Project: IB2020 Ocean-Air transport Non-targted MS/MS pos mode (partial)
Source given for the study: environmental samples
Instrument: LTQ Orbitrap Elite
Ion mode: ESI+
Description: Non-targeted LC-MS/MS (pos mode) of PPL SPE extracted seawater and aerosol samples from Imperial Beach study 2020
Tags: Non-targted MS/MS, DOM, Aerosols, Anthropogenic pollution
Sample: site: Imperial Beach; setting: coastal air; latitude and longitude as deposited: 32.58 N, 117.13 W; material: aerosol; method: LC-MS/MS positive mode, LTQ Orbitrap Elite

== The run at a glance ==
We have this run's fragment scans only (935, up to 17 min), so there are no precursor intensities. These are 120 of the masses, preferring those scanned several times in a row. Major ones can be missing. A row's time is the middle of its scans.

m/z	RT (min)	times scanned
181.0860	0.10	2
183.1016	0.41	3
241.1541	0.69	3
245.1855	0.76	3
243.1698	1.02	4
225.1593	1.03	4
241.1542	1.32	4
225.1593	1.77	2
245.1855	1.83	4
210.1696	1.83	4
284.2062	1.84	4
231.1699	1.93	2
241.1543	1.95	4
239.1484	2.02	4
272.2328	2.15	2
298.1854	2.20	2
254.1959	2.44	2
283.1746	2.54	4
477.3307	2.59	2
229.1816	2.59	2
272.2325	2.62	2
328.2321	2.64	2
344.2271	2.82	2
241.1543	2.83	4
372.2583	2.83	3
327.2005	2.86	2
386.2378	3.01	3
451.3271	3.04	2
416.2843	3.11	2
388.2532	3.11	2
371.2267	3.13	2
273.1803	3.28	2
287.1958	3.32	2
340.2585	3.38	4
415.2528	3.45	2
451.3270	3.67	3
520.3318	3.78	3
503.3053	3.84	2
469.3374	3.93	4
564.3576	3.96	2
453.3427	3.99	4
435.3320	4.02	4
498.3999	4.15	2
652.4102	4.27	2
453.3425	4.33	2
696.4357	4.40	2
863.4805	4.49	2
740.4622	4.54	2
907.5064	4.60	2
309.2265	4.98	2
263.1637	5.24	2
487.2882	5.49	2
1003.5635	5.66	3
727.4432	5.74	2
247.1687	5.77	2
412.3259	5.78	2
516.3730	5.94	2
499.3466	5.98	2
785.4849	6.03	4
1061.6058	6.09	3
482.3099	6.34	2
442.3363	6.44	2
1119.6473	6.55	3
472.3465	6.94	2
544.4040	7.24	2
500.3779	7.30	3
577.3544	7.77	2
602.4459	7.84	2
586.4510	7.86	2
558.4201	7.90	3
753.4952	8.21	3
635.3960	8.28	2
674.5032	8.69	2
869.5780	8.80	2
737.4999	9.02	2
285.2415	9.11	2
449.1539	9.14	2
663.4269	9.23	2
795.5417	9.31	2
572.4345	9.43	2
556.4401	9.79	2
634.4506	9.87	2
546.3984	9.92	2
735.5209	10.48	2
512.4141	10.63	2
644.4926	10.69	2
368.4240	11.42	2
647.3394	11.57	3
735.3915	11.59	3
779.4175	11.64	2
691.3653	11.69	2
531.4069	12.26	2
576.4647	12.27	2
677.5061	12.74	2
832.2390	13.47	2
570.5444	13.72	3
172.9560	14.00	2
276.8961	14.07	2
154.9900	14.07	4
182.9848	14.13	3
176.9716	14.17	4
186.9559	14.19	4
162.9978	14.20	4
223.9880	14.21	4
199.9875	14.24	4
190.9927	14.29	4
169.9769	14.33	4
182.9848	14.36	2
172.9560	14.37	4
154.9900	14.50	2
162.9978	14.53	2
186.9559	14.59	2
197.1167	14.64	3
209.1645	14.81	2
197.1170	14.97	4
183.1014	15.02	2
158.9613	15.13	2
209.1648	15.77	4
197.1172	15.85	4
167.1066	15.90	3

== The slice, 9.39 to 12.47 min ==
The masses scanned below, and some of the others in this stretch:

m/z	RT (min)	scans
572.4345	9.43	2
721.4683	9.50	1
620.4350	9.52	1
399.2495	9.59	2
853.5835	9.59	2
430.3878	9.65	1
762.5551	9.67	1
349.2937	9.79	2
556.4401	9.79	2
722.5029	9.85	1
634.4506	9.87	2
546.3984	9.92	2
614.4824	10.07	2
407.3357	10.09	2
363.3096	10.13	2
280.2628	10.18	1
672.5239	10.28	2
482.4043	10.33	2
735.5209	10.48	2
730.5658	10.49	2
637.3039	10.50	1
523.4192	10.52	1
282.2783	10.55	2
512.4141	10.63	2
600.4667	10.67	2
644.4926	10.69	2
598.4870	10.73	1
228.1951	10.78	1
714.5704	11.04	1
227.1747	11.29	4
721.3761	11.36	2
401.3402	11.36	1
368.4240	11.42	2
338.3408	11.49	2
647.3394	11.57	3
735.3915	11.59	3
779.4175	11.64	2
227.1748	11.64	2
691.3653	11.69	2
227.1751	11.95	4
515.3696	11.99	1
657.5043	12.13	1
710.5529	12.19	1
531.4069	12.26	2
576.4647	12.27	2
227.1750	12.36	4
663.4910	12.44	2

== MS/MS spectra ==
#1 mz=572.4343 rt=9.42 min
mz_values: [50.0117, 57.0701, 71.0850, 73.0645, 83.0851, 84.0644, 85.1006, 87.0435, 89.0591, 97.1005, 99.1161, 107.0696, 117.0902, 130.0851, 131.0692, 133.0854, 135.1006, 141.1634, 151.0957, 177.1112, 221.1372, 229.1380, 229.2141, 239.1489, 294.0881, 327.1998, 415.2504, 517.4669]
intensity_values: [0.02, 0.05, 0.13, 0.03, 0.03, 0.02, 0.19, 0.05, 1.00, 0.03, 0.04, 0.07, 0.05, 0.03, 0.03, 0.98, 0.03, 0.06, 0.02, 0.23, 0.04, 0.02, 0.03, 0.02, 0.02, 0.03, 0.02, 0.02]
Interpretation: [M+NH4]+ of C28H58O10; a weak lead is CCCCCCCCCCOCCOCCOCCOCCOCCOCCOCCOCCOCCO or something close to it. Likely class: Organooxygen compounds.
Peaks: 57.0701 = C4H9+; 71.0850 = C5H11+; 85.1006 = C6H13+; 87.0435 = C4H7O2+; 89.0591 = C4H9O2+; 107.0696 = C4H11O3+; 117.0902 = C6H13O2+; 133.0854 = C6H13O3+; 141.1634 = C10H21+; 177.1112 = C8H17O4+

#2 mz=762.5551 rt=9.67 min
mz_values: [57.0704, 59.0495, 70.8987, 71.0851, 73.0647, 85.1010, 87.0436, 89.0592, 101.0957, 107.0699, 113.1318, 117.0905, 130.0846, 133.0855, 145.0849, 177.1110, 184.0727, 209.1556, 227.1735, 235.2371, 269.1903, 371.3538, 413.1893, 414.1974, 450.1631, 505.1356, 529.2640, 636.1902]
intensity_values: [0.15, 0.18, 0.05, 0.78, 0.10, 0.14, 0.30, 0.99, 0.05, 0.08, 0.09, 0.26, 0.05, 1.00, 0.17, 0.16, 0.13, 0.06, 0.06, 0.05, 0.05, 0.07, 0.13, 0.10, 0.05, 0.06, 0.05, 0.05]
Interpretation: Ion C37H80NO14+, likely [M+NH4]+ of C37H76O14; structure open. Likely class: Organooxygen compounds.
Structure candidates for C37H76O14 [M+NH4]+, most likely first: CCCCCCCCOCC(C)OCC(C)OCC(C)OCCOCCOCCOCCOCCOCCOCCOCCOCCOCCO (in silico) 0.19; CCCCCCCCCCCOCCOCCOCCOCCOCCOCCOCCOCCOCCOCCOCCOCCOCCO 0.08; something else 0.73
Peaks: 57.0704 = C4H9+; 59.0495 = C3H7O+; 71.0851 = C5H11+; 73.0647 = C4H9O+; 85.1010 = C6H13+; 87.0436 = C4H7O2+; 89.0592 = C4H9O2+; 101.0957 = C6H13O+; 107.0699 = C4H11O3+; 113.1318 = C8H17+; 117.0905 = C6H13O2+; 133.0855 = C6H13O3+; 145.0849 = C7H13O3+; 177.1110 = C8H17O4+

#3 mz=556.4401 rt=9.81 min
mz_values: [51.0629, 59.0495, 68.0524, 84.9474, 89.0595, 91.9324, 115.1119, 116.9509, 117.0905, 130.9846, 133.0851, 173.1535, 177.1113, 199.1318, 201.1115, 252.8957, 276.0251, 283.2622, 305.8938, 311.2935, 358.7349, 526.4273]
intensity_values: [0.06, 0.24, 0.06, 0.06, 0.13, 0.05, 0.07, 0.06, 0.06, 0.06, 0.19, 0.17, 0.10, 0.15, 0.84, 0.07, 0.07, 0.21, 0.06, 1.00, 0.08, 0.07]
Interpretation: Best ion formula, uncertain: C28H62NO9+.
Structure candidates for C28H58O9 [M+NH4]+, most likely first: Octaethylene glycol monododecyl ether, CCCCCCCCCCCCOCCOCCOCCOCCOCCOCCOCCOCCO 0.36; something else 0.64
Peaks: 59.0495 = C3H7O+; 89.0595 = C4H9O2+; 115.1119 = C7H15O+; 117.0905 = C6H13O2+; 133.0851 = C6H13O3+; 173.1535 = C10H21O2+; 177.1113 = C8H17O4+; 199.1318 = C11H19O3+; 201.1115 = C10H17O4+; 283.2622 = C18H35O2+

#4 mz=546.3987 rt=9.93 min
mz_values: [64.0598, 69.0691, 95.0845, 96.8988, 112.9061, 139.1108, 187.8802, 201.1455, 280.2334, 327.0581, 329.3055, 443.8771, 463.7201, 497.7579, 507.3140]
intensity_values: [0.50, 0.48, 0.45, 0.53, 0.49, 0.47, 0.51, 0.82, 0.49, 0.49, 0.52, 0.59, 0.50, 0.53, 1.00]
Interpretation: The ion is C29H56NO8+. This scan alone may not settle the call.

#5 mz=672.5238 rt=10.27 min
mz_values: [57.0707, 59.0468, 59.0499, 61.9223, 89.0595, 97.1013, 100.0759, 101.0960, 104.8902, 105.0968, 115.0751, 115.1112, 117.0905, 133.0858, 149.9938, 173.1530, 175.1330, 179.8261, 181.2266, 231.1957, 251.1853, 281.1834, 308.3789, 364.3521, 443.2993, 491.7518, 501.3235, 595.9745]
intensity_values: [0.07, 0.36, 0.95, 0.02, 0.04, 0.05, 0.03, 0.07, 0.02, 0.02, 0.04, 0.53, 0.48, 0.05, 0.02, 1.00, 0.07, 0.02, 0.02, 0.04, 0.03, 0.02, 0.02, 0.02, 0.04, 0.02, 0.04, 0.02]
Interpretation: Ion C34H74NO11+, likely [M+NH4]+ of C34H70O11; structure open. Likely class: Organooxygen compounds.
Structure candidates for C34H70O11 [M+NH4]+, most likely first: CCCCOC(C)COC(C)COC(C)COC(C)COC(C)COC(C)COC(C)COC(C)COC(C)COC(C)CO 0.23; CCCCOCC(C)OCC(C)OCC(C)OCC(C)OCC(C)OCC(C)OCC(C)OCC(C)OCC(C)OCC(C)O (in silico) 0.15; something else 0.62
Peaks: 57.0707 = C4H9+; 59.0499 = C3H7O+; 89.0595 = C4H9O2+; 97.1013 = C7H13+; 101.0960 = C6H13O+; 115.1112 = C7H15O+; 117.0905 = C6H13O2+; 133.0858 = C6H13O3+; 173.1530 = C10H21O2+; 175.1330 = C9H19O3+; 231.1957 = C13H27O3+

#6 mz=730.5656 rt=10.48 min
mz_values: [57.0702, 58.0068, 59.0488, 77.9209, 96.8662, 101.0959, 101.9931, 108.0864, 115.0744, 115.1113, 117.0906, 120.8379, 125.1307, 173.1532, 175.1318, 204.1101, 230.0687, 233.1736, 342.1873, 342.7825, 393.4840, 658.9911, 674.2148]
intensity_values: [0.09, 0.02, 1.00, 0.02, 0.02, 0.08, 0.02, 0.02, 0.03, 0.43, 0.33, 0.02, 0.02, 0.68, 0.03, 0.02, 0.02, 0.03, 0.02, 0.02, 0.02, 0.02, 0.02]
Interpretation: Ion C37H80NO12+, likely [M+NH4]+ of C37H76O12; structure open.
Structure candidates for C37H76O12 [M+NH4]+, most likely first: CCCCOCC(C)OCC(C)OCC(C)OCC(C)OCC(C)OCC(C)OCC(C)OCC(C)OCC(C)OCC(C)OCC(C)O 0.35; CCCCOC(C)COC(C)COC(C)COC(C)COC(C)COC(C)COC(C)COC(C)COC(C)COC(C)COC(C)CO 0.20; CCCCOCCCOCCCOCCCOCCCOCCCOCCCOCCCOCCCOCCCOCCCOCCCO 0.03; something else 0.42
Peaks: 57.0702 = C4H9+; 59.0488 = C3H7O+; 101.0959 = C6H13O+; 115.1113 = C7H15O+; 117.0906 = C6H13O2+; 173.1532 = C10H21O2+

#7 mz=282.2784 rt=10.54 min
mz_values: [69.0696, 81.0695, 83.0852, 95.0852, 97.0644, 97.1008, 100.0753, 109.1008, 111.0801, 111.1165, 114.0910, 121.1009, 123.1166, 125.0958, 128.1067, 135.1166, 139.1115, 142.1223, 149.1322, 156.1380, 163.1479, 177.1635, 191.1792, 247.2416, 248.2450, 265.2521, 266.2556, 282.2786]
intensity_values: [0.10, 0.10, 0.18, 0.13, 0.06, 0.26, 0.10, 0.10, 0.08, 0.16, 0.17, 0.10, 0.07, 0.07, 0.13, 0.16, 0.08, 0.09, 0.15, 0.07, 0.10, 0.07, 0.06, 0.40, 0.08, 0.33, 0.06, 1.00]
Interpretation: Tentatively the lipid FA 18:1 amide (C18H35NO, [M+H]+).
Peaks: 69.0696 = C5H9+; 81.0695 = C6H9+; 83.0852 = C6H11+; 95.0852 = C7H11+; 97.0644 = C6H9O+; 97.1008 = C7H13+; 100.0753 = C5H10NO+; 109.1008 = C8H13+; 111.0801 = C7H11O+; 111.1165 = C8H15+; 114.0910 = C6H12NO+; 121.1009 = C9H13+; 123.1166 = C9H15+; 125.0958 = C8H13O+; 128.1067 = C7H14NO+; 135.1166 = C10H15+; 139.1115 = C9H15O+; 142.1223 = C8H16NO+; 149.1322 = C11H17+; 156.1380 = C9H18NO+; 247.2416 = C18H31+ (loss of H2O + NH3); 265.2521 = C18H33O+ (loss of NH3); 282.2786 = C18H36NO+ precursor

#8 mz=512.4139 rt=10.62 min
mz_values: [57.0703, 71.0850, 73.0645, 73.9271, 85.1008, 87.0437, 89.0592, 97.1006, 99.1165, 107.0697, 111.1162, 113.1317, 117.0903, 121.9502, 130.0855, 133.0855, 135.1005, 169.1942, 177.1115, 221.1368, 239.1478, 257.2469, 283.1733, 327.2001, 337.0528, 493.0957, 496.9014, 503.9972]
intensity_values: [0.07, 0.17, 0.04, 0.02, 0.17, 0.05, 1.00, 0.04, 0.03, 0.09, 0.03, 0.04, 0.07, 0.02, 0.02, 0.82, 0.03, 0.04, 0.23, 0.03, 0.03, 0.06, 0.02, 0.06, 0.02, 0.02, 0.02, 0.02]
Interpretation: [M+NH4]+ of C26H54O8; a weak lead is Dodecylheptaglycol, CCCCCCCCCCCCOCCOCCOCCOCCOCCOCCOCCO or something close to it.
Peaks: 57.0703 = C4H9+; 71.0850 = C5H11+; 85.1008 = C6H13+; 87.0437 = C4H7O2+; 89.0592 = C4H9O2+; 97.1006 = C7H13+; 107.0697 = C4H11O3+; 117.0903 = C6H13O2+; 133.0855 = C6H13O3+; 169.1942 = C12H25+; 177.1115 = C8H17O4+; 257.2469 = C16H33O2+; 327.2001 = C14H31O8+

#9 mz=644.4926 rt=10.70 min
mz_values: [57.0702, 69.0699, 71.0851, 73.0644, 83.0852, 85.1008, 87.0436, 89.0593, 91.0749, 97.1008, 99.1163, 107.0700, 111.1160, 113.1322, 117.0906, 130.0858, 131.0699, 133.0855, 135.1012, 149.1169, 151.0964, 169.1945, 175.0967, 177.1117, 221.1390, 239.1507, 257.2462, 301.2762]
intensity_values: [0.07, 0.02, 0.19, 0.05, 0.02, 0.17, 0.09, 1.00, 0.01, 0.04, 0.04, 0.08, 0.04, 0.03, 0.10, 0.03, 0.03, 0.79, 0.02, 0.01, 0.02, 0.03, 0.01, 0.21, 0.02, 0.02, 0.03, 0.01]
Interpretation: [M+NH4]+ of C32H66O11; a weak lead is CCCCCCCCCCCCOCCOCCOCCOCCOCCOCCOCCOCCOCCOCCO or something close to it. Likely class: Organooxygen compounds.
Peaks: 57.0702 = C4H9+; 71.0851 = C5H11+; 73.0644 = C4H9O+; 85.1008 = C6H13+; 87.0436 = C4H7O2+; 89.0593 = C4H9O2+; 97.1008 = C7H13+; 107.0700 = C4H11O3+; 117.0906 = C6H13O2+; 133.0855 = C6H13O3+; 177.1117 = C8H17O4+

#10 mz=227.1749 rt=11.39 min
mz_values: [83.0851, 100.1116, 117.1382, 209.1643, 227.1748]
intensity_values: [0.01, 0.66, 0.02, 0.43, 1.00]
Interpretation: Ion C12H23N2O2+, likely [M+H]+ of C12H22N2O2; structure open.
Structure candidates for C12H22N2O2 [M+H]+, most likely first: 1,8-diazacyclotetradecane-2,7-dione, O=C1CCCCC(=O)NCCCCCCN1 0.38; something else 0.62
Peaks: 100.1116 = C6H14N+; 209.1643 = C12H21N2O+ (loss of H2O); 227.1748 = C12H23N2O2+ precursor

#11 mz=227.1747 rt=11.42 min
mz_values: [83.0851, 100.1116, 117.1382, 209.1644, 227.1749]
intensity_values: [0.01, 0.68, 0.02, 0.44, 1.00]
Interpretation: Ion C12H23N2O2+, likely [M+H]+ of C12H22N2O2; structure open.
Structure candidates for C12H22N2O2 [M+H]+, most likely first: 1,8-diazacyclotetradecane-2,7-dione, O=C1CCCCC(=O)NCCCCCCN1 0.38; something else 0.62
Peaks: 100.1116 = C6H14N+; 209.1644 = C12H21N2O+ (loss of H2O); 227.1749 = C12H23N2O2+ precursor

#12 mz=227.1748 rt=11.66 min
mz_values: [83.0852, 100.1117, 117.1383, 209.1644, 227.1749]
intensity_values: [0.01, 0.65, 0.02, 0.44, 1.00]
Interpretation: Ion C12H23N2O2+, likely [M+H]+ of C12H22N2O2; structure open.
Structure candidates for C12H22N2O2 [M+H]+, most likely first: 1,8-diazacyclotetradecane-2,7-dione, O=C1CCCCC(=O)NCCCCCCN1 0.38; something else 0.62
Peaks: 100.1117 = C6H14N+; 209.1644 = C12H21N2O+ (loss of H2O); 227.1749 = C12H23N2O2+ precursor

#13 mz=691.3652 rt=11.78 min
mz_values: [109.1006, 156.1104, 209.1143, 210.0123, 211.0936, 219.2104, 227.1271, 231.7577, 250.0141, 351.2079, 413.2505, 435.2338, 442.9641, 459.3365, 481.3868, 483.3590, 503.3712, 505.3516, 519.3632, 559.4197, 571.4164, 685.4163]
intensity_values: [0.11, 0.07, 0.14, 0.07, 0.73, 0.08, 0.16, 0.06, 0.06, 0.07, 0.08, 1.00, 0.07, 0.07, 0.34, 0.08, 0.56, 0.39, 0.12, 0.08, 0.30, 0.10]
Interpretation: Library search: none. Formula candidates: C35H56NaO12+, score 0.10. Fragments with one fitting formula: 109.1006 C8H13+.

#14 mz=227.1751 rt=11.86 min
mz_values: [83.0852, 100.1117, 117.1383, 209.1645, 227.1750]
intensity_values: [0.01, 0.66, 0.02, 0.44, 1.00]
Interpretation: Ion C12H23N2O2+, likely [M+H]+ of C12H22N2O2; structure open.
Structure candidates for C12H22N2O2 [M+H]+, most likely first: 1,8-diazacyclotetradecane-2,7-dione, O=C1CCCCC(=O)NCCCCCCN1 0.38; something else 0.62
Peaks: 100.1117 = C6H14N+; 209.1645 = C12H21N2O+ (loss of H2O); 227.1750 = C12H23N2O2+ precursor

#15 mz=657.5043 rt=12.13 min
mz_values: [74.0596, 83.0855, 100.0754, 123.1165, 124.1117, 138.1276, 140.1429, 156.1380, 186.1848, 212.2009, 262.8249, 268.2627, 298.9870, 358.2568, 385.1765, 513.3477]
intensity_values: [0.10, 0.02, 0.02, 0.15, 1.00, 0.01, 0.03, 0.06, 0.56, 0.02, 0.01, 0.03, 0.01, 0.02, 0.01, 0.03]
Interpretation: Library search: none. Formula candidates: C36H69N2O8+, score 0.21. Fragments with one fitting formula: 156.1380 C9H18NO+, 124.1117 C8H14N+, 123.1165 C9H15+, 74.0596 C3H8NO+.

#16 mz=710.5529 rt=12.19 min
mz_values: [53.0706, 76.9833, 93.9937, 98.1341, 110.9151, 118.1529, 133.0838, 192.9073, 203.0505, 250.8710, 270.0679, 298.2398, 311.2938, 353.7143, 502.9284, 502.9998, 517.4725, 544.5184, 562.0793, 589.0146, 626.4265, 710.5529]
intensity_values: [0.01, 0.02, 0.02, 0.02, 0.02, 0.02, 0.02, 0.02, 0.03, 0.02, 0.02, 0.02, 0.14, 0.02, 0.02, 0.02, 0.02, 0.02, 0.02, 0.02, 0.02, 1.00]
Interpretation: The ion is C39H77NNaO8+. Another ion of the same compound would help confirm this.

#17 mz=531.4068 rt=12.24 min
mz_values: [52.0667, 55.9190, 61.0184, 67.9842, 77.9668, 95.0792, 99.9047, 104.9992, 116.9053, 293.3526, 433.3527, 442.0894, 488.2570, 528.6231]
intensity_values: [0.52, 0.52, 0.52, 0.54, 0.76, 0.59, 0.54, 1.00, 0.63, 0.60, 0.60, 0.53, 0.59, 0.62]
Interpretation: The ion is C30H59O5S+. This scan alone may not settle the call.

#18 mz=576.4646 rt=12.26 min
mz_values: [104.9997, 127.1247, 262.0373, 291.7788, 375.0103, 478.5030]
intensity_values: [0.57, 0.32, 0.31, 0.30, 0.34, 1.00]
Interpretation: The ion is C32H66NO5S+. This scan alone may not settle the call.

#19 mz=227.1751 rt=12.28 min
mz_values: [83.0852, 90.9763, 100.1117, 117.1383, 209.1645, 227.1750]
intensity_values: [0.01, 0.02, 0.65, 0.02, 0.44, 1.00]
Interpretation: Ion C12H23N2O2+, likely [M+H]+ of C12H22N2O2; structure open.
Structure candidates for C12H22N2O2 [M+H]+, most likely first: 1,8-diazacyclotetradecane-2,7-dione, O=C1CCCCC(=O)NCCCCCCN1 0.38; something else 0.62
Peaks: 100.1117 = C6H14N+; 209.1645 = C12H21N2O+ (loss of H2O); 227.1750 = C12H23N2O2+ precursor

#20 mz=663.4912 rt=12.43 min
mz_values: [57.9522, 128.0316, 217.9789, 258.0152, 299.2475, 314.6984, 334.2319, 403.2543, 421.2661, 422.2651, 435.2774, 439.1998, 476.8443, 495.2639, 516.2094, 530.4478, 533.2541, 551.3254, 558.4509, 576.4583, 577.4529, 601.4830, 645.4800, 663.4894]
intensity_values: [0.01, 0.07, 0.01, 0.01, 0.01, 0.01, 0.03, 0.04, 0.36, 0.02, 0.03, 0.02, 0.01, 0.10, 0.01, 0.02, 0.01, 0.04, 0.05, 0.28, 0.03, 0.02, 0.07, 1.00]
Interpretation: Ion C36H68N2NaO7+, likely [M+Na]+ of C36H68N2O7; structure open. Likely class: Carboxylic acids and derivatives.
Structure candidates for C36H68N2O7 [M+Na]+, most likely first: CC(C)CCCCCCCCCCCC(=O)OC(CCCCCCCCCCC(C)C)CC(=O)NCC(=O)NC(CO)C(=O)O 0.28; Topostin D (D640), CCCCCCCCCCCCCC(CC(=O)NCC(=O)NC(CO)C(=O)O)OC(=O)CCCCCCCCCCCC(C)C 0.08; NAGlySer 15:0/16:0, CCCCCCCCCCCCCCC(=O)OC(CCCCCCCC)CCCCCCC(=O)NCC(=O)NC(CO)C(=O)O 0.07; CC(C)CCCCCCCCCCCC(CC(=O)NCC(=O)NC(CO)C(=O)O)OC(=O)CCCCCCCCCCC(C)C (in silico) 0.04; something else 0.53
Peaks: 128.0316 = C3H7NNaO3+; 403.2543 = C21H36N2NaO4+; 421.2661 = C21H38N2NaO5+; 558.4509 = C35H60NO4+; 576.4583 = C33H63NNaO5+ (loss of C3H5NO2); 577.4529 = C32H62N2NaO5+ (loss of C4H6O2); 645.4800 = C36H66N2NaO6+ (loss of H2O); 663.4894 = C36H68N2NaO7+ precursor

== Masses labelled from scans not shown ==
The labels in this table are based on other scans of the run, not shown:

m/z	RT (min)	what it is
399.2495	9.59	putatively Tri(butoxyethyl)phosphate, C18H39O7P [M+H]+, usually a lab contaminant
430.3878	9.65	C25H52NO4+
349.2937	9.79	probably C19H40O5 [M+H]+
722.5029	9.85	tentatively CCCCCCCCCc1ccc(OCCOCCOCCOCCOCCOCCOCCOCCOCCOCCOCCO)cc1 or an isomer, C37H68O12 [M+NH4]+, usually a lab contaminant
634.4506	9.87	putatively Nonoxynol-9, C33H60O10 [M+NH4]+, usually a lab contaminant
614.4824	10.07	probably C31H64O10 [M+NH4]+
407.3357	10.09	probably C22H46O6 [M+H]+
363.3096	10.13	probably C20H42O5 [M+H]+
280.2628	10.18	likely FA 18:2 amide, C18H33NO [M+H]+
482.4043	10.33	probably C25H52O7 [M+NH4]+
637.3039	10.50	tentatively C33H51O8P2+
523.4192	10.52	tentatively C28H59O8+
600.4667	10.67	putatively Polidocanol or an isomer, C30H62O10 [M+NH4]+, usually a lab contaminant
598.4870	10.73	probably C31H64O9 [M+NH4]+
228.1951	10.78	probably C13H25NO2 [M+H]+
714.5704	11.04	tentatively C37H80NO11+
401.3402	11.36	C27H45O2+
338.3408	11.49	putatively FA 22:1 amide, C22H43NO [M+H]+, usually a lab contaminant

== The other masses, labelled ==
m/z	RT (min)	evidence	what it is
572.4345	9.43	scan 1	tentatively CCCCCCCCCCOCCOCCOCCOCCOCCOCCOCCOCCOCCO or an isomer, C28H58O10 [M+NH4]+, usually a lab contaminant
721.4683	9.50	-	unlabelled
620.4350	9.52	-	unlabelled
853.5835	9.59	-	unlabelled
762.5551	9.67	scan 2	probably C37H76O14 [M+NH4]+
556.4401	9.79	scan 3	tentatively C28H62NO9+
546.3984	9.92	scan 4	probably C29H56NO8+, in a PEG-type series, so probably a contaminant
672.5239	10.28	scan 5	probably C34H70O11 [M+NH4]+
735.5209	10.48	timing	probably [M+Na]+ of the molecule that gives 730.5658 (C37H76O12)
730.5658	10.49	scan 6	probably C37H76O12 [M+NH4]+
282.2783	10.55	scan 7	tentatively FA 18:1 amide, C18H35NO [M+H]+, usually a lab contaminant
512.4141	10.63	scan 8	tentatively Dodecylheptaglycol or an isomer, C26H54O8 [M+NH4]+, usually a lab contaminant
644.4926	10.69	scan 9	tentatively CCCCCCCCCCCCOCCOCCOCCOCCOCCOCCOCCOCCOCCOCCO or an isomer, C32H66O11 [M+NH4]+, usually a lab contaminant
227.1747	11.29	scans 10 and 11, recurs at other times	probably C12H22N2O2 [M+H]+ (perhaps background, or a peak's tail)
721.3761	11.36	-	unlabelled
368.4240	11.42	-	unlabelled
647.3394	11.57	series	probably a PEG-type polymer or detergent, one of a series 44.026 Da apart in neutral mass
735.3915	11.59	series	probably a PEG-type polymer or detergent, one of a series 44.026 Da apart in neutral mass
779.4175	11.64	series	probably a PEG-type polymer or detergent, one of a series 44.026 Da apart in neutral mass
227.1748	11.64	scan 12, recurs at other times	probably C12H22N2O2 [M+H]+ (perhaps background, or a peak's tail)
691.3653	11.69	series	probably a PEG-type polymer or detergent, one of a series 44.026 Da apart in neutral mass
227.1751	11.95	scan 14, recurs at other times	probably C12H22N2O2 [M+H]+ (perhaps background, or a peak's tail)
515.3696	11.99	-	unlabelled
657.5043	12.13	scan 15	unlabelled
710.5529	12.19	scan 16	probably C39H77NNaO8+
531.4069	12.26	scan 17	probably C30H59O5S+
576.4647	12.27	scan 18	probably C32H66NO5S+
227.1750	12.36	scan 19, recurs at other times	probably C12H22N2O2 [M+H]+ (perhaps background, or a peak's tail)
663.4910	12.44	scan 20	probably C36H68N2O7 [M+Na]+

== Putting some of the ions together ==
- At 10.49 min, 2 masses probably come from one molecule, C37H76O12: 730.5658 [M+NH4]+ and 735.5209 [M+Na]+.